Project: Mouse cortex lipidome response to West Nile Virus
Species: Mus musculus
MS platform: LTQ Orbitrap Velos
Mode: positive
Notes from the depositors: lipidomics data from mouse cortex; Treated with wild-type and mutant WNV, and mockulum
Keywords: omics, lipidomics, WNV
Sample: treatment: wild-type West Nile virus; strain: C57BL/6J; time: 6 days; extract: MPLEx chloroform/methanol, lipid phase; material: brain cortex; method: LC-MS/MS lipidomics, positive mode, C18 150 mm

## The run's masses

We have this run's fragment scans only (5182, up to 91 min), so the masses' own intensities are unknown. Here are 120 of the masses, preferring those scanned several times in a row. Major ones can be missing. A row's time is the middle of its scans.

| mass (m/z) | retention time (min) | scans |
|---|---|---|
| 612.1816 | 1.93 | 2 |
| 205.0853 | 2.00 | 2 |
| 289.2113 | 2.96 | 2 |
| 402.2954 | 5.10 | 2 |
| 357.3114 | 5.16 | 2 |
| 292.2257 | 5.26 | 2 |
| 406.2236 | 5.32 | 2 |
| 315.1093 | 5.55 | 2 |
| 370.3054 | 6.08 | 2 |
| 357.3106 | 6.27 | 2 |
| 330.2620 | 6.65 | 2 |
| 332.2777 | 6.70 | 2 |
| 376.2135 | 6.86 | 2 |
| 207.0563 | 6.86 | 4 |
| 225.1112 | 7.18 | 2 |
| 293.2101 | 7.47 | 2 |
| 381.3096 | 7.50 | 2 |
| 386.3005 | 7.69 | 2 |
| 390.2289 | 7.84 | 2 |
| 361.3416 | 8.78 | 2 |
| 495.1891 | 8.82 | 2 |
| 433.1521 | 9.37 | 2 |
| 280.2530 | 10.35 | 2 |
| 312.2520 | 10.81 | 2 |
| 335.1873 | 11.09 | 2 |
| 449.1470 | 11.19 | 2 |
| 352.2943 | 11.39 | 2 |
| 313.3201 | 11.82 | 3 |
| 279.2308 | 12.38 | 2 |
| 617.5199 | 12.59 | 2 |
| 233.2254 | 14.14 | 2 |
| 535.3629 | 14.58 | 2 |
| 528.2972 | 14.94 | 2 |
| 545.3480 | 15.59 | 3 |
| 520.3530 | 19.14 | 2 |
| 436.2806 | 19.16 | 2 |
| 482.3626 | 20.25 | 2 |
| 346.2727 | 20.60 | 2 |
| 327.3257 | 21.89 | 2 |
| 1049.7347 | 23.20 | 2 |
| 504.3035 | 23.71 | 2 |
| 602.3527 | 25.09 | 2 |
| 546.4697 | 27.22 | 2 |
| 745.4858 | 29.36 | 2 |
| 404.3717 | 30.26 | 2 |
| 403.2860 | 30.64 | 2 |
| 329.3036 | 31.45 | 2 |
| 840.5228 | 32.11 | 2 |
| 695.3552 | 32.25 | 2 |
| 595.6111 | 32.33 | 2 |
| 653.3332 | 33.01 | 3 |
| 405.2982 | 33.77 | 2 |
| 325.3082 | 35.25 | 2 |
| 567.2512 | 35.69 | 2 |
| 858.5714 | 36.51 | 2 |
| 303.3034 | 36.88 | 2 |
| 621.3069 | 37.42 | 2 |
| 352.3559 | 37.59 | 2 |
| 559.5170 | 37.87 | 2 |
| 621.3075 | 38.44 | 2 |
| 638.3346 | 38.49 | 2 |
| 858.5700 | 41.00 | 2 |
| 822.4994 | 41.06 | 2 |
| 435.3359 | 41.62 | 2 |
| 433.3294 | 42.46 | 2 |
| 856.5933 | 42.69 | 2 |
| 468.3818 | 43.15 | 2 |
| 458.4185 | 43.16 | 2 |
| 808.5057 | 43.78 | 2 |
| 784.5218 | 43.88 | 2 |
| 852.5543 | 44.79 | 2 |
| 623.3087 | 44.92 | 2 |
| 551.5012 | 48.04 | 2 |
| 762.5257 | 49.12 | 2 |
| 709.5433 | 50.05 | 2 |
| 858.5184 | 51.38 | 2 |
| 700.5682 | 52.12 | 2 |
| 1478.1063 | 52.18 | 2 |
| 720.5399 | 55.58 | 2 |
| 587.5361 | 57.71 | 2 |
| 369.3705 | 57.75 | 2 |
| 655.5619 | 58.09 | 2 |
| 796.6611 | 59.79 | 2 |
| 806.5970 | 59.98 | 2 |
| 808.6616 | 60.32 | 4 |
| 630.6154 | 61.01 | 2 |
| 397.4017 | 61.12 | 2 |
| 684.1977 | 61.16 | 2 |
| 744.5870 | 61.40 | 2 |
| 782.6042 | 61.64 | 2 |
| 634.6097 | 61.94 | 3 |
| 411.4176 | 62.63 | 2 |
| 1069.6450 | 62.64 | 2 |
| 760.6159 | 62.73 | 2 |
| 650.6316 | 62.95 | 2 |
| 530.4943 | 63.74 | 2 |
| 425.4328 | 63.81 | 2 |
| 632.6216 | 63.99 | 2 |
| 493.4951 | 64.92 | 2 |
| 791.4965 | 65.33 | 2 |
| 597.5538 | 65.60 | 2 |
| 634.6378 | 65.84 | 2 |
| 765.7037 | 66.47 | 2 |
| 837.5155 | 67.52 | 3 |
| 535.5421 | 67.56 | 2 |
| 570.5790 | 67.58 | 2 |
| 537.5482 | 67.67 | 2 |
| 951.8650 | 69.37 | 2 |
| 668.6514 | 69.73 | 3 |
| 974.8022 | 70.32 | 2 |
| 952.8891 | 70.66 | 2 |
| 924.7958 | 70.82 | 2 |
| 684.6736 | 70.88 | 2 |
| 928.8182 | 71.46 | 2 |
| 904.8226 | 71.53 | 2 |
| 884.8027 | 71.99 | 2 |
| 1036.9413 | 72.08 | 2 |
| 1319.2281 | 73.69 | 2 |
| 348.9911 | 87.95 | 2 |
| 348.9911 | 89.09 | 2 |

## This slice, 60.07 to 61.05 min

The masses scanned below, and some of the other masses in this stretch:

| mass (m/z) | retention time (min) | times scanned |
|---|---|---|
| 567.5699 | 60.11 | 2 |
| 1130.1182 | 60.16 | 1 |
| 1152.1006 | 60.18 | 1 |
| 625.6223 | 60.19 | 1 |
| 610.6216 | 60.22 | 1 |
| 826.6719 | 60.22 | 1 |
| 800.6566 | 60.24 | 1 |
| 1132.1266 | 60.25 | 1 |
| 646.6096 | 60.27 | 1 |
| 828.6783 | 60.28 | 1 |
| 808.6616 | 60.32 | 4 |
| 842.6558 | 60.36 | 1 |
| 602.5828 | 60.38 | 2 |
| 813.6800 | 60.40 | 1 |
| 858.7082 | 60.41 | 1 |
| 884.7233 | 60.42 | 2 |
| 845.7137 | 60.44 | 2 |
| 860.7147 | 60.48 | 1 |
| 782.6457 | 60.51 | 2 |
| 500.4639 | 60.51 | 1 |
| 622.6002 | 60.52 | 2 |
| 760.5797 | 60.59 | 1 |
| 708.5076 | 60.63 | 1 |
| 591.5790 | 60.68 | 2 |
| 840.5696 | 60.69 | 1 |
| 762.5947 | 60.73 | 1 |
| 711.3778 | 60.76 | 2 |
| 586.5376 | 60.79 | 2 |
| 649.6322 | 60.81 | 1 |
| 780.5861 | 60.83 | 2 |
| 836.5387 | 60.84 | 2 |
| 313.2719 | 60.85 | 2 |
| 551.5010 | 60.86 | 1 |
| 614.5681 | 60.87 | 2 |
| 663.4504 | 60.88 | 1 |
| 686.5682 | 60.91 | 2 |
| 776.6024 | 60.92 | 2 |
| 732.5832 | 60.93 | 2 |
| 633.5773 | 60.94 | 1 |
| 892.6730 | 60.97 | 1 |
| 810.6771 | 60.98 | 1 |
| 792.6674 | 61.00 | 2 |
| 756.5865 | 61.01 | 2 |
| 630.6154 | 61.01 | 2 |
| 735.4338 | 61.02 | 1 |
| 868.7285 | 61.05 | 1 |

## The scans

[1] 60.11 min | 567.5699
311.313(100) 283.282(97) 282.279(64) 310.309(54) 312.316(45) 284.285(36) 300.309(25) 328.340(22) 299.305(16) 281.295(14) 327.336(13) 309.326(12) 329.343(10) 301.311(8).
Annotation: The ion is C36H73N2O2+. What was isolated is the M+2 isotope of that ion.

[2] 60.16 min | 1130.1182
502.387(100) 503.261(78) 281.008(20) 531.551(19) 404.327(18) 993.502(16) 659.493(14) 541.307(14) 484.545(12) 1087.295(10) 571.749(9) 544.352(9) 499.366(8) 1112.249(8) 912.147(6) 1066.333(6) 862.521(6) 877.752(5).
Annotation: Ion formula probably C72H145N4O4+. Another ion of the same compound would help confirm this.

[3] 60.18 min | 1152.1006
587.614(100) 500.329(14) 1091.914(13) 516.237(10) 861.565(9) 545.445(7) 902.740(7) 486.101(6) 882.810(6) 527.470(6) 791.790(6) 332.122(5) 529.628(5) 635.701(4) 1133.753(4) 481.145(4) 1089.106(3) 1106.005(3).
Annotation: Ion formula probably C72H144N4NaO4+. Another ion of the same compound would help confirm this. Some main peaks are unassigned, so the spectrum may be mixed.

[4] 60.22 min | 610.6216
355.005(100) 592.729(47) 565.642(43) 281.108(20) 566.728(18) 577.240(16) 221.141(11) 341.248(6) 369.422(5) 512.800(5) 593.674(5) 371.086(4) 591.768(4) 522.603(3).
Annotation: Likely siloxane background ion. This scan alone may not settle the call.

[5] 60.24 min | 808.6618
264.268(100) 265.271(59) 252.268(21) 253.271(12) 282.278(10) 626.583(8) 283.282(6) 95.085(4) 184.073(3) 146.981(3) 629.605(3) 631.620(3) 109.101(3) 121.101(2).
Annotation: Lipid: HexCer 18:1;O2/24:2 (C48H89NO8, [M+H]+).
Peak assignments: 252.268 = C17H34N+; 264.268 = C18H34N+; 282.278 = C18H36NO+

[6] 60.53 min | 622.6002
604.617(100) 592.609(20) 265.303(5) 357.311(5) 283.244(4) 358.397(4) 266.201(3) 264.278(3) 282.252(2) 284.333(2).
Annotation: Likely inorganic or metal-containing ion. This scan alone may not settle the call.

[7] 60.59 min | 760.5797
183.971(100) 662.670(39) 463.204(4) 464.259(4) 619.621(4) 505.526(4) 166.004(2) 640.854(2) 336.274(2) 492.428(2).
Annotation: Ion formula probably C42H83NO8P+. This scan alone may not settle the call. Some main peaks are unassigned, so the spectrum may be mixed.

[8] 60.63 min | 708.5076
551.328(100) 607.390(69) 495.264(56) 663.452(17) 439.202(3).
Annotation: Candidate ion formulas, none certain: C44H71NO4P+, score 0.11. Precursor loses C2H7N to 663.452.

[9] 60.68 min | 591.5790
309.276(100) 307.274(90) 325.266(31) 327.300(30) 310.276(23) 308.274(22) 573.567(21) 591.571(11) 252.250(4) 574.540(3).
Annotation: The ion is C38H75N2O2+. This scan alone may not settle the call.

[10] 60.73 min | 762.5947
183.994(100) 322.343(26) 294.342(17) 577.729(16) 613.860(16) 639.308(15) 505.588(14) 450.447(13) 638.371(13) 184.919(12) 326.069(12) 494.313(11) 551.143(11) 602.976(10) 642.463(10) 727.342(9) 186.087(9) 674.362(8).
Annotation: Ion formula probably C42H85NO8P+. This scan alone may not settle the call.

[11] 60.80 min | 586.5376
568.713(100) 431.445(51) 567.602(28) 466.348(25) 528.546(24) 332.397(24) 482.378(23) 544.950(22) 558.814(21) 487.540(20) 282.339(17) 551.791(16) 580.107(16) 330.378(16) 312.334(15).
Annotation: Ion formula probably C35H72NO5+. This scan alone may not settle the call.

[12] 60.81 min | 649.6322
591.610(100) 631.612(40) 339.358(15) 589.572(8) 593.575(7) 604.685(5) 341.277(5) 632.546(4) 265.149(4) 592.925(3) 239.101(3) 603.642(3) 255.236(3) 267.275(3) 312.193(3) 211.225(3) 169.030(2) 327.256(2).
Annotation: Likely inorganic or metal-containing ion.

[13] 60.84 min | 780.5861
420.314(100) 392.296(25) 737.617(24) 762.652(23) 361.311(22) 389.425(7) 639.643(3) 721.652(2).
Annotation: Ion formula probably C45H83NO7P+. Likely class: Glycerophospholipids.
Peak assignments: 361.311 = C24H41O2+

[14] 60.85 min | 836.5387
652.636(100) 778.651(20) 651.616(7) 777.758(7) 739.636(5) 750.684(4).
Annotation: Ion formula probably C46H79NO10P+. This scan alone may not settle the call. Some main peaks are unassigned, so the spectrum may be mixed.

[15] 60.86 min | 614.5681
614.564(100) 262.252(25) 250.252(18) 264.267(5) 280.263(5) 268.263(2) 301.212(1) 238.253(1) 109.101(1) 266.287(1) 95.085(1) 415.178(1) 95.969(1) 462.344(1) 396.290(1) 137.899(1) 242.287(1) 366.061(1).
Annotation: Candidate ion formulas, none certain: C37H76NO5+, score 0.89. Under C37H76NO5+: assigned ions: 280.263 C18H34NO+, 268.263 C17H34NO+, 264.267 C18H34N+, 262.252 C18H32N+, 250.252 C17H32N+, 238.253 C16H32N+, 109.101 C8H13+.

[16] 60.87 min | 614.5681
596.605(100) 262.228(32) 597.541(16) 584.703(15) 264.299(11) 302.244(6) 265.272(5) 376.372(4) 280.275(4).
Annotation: Ion formula probably C37H76NO5+. This scan alone may not settle the call.

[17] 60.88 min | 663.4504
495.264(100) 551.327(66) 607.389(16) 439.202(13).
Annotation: Likely Tris(2,4-di-tert-butylphenyl)phosphate, CC(C)(C)c1ccc(OP(=O)(Oc2ccc(C(C)(C)C)cc2C(C)(C)C)Oc2ccc(C(C)(C)C)cc2C(C)(C)C)c(C(C)(C)C)c1 (C42H63O4P, [M+H]+). Likely class: Organic phosphoric acids and derivatives.
Peak assignments: 439.202 = C26H32O4P+; 495.264 = C30H40O4P+ (loss of C12H24); 551.327 = C34H48O4P+ (loss of C8H16); 607.389 = C38H56O4P+ (loss of C4H8)
Ranked candidates for C42H63O4P [M+H]+: Tris(2,4-di-tert-butylphenyl)phosphate, CC(C)(C)c1ccc(OP(=O)(Oc2ccc(C(C)(C)C)cc2C(C)(C)C)Oc2ccc(C(C)(C)C)cc2C(C)(C)C)c(C(C)(C)C)c1 (80%); tris(3,5-ditert-butylphenyl) phosphate, CC(C)(C)c1cc(OP(=O)(Oc2cc(C(C)(C)C)cc(C(C)(C)C)c2)Oc2cc(C(C)(C)C)cc(C(C)(C)C)c2)cc(C(C)(C)C)c1 (4%); none of these (16%)

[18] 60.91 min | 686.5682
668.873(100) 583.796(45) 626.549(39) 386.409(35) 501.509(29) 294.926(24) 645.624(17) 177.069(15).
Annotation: The ion is C43H76NO5+. This scan alone may not settle the call.

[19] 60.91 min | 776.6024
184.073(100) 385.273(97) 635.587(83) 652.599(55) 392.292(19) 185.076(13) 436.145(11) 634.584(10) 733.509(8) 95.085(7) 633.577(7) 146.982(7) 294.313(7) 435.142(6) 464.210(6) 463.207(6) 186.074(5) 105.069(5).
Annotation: Precursor loses C2H8NO4P to 635.587. Fragments with one fitting formula: 95.085 C7H11+.

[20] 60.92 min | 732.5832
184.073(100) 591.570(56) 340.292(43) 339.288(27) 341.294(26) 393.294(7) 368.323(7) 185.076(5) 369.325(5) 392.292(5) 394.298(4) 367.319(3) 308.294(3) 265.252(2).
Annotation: Ion formula probably C41H83NO7P+. Likely class: Glycerophospholipids.
Peak assignments: 184.073 = C5H15NO4P+; 339.288 = C21H39O3+; 392.292 = C20H43NO4P+; 591.570 = C39H75O3+ (loss of C2H8NO4P)

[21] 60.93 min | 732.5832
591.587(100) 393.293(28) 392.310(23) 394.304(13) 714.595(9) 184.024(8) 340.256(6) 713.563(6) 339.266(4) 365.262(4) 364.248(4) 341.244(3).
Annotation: Likely formula C41H82NO7P ([M+H]+, ion C41H83NO7P+). Likely class: Glycerophospholipids. This scan alone may not settle the call.
Peak assignments: 339.266 = C17H40O4P+

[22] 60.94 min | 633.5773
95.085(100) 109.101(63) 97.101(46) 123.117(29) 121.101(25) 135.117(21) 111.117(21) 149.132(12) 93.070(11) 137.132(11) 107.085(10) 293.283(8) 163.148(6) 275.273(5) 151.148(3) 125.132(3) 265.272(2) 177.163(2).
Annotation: Ion formula probably C41H77O4+.
Peak assignments: 93.070 = C7H9+; 95.085 = C7H11+; 97.101 = C7H13+; 107.085 = C8H11+; 109.101 = C8H13+; 111.117 = C8H15+; 121.101 = C9H13+; 123.117 = C9H15+; 135.117 = C10H15+; 137.132 = C10H17+; 149.132 = C11H17+; 163.148 = C12H19+; 275.273 = C20H35+; 293.283 = C20H37O+

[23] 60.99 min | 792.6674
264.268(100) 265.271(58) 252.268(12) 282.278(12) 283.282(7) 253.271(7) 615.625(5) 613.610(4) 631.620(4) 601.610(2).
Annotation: Tentatively the lipid HexCer 42:2;O2 (C48H91NO8, [M+H-H2O]+).
Peak assignments: 252.268 = C17H34N+; 264.268 = C18H34N+; 282.278 = C18H36NO+; 613.610 = C39H81O4+ (loss of C9H9NO3)

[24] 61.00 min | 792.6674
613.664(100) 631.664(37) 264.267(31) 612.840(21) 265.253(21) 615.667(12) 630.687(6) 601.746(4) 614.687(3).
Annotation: Ion formula probably C48H90NO7+.
Peak assignments: 264.267 = C18H34N+; 265.253 = C18H33O+; 613.664 = C44H85+ (loss of C4H5NO7); 630.687 = C44H88N+ (loss of C4H2O7)

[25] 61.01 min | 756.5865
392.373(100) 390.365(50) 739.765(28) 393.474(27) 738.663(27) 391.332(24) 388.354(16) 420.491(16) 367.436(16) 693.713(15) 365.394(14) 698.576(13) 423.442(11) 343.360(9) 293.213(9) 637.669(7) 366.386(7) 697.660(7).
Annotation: Ion formula probably C43H83NO7P+. Some main peaks are unassigned, so the spectrum may be mixed.

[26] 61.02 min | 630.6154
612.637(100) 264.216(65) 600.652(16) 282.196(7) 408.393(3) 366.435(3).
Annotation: The ion is C42H80NO2+. This scan alone may not settle the call. Some main peaks are unassigned, so the spectrum may be mixed.

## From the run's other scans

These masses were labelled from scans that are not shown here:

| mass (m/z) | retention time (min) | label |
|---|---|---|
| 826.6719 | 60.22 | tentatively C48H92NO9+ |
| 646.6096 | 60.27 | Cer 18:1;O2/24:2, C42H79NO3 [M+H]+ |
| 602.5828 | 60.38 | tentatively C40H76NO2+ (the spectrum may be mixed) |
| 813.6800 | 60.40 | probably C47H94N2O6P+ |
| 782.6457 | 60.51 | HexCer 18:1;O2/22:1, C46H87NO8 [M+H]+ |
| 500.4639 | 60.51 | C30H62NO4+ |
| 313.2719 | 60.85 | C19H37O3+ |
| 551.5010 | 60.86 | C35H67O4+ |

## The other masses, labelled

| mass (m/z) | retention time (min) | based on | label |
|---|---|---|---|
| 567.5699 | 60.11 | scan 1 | perhaps an isotope peak of C36H73N2O2+ |
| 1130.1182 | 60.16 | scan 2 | tentatively C72H145N4O4+ |
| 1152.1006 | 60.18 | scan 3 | tentatively C72H144N4NaO4+ (the spectrum may be mixed) |
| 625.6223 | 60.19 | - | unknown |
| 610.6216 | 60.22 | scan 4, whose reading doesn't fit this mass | unknown |
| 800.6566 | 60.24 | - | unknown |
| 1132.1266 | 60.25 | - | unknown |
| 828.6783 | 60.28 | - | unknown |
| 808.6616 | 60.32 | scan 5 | HexCer 18:1;O2/24:2, C48H89NO8 [M+H]+ |
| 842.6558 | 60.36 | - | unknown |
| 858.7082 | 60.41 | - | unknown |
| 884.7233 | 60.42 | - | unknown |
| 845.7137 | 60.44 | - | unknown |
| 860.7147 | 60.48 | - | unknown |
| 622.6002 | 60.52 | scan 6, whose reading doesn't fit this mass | unknown |
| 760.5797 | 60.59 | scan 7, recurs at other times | tentatively C42H83NO8P+ (the spectrum may be mixed) (perhaps background, or a peak's tail) |
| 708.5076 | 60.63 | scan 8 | unknown |
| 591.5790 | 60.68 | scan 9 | probably C38H75N2O2+ |
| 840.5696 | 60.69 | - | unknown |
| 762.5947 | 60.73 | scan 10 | tentatively C42H85NO8P+ |
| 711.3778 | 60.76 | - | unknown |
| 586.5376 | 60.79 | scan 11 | tentatively C35H72NO5+ |
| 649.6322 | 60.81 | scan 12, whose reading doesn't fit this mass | unknown |
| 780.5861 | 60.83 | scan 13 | tentatively C45H83NO7P+ |
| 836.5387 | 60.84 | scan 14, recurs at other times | tentatively C46H79NO10P+ (the spectrum may be mixed) (perhaps background, or a peak's tail) |
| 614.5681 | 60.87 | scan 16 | tentatively C37H76NO5+ |
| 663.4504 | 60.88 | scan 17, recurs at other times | likely Tris(2,4-di-tert-butylphenyl)phosphate, C42H63O4P [M+H]+, usually a lab contaminant (perhaps background, or a peak's tail) |
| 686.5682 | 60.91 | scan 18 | probably C43H76NO5+ |
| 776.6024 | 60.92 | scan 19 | unknown |
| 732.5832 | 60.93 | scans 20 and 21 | probably C41H82NO7P [M+H]+ |
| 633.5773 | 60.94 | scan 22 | tentatively C41H77O4+ |
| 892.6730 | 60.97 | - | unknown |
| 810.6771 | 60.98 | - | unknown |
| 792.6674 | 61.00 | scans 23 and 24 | tentatively HexCer 42:2;O2, C48H91NO8 [M+H-H2O]+ |
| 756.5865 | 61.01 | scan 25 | tentatively C43H83NO7P+ (the spectrum may be mixed) |
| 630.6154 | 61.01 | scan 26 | probably C42H80NO2+ (the spectrum may be mixed) |
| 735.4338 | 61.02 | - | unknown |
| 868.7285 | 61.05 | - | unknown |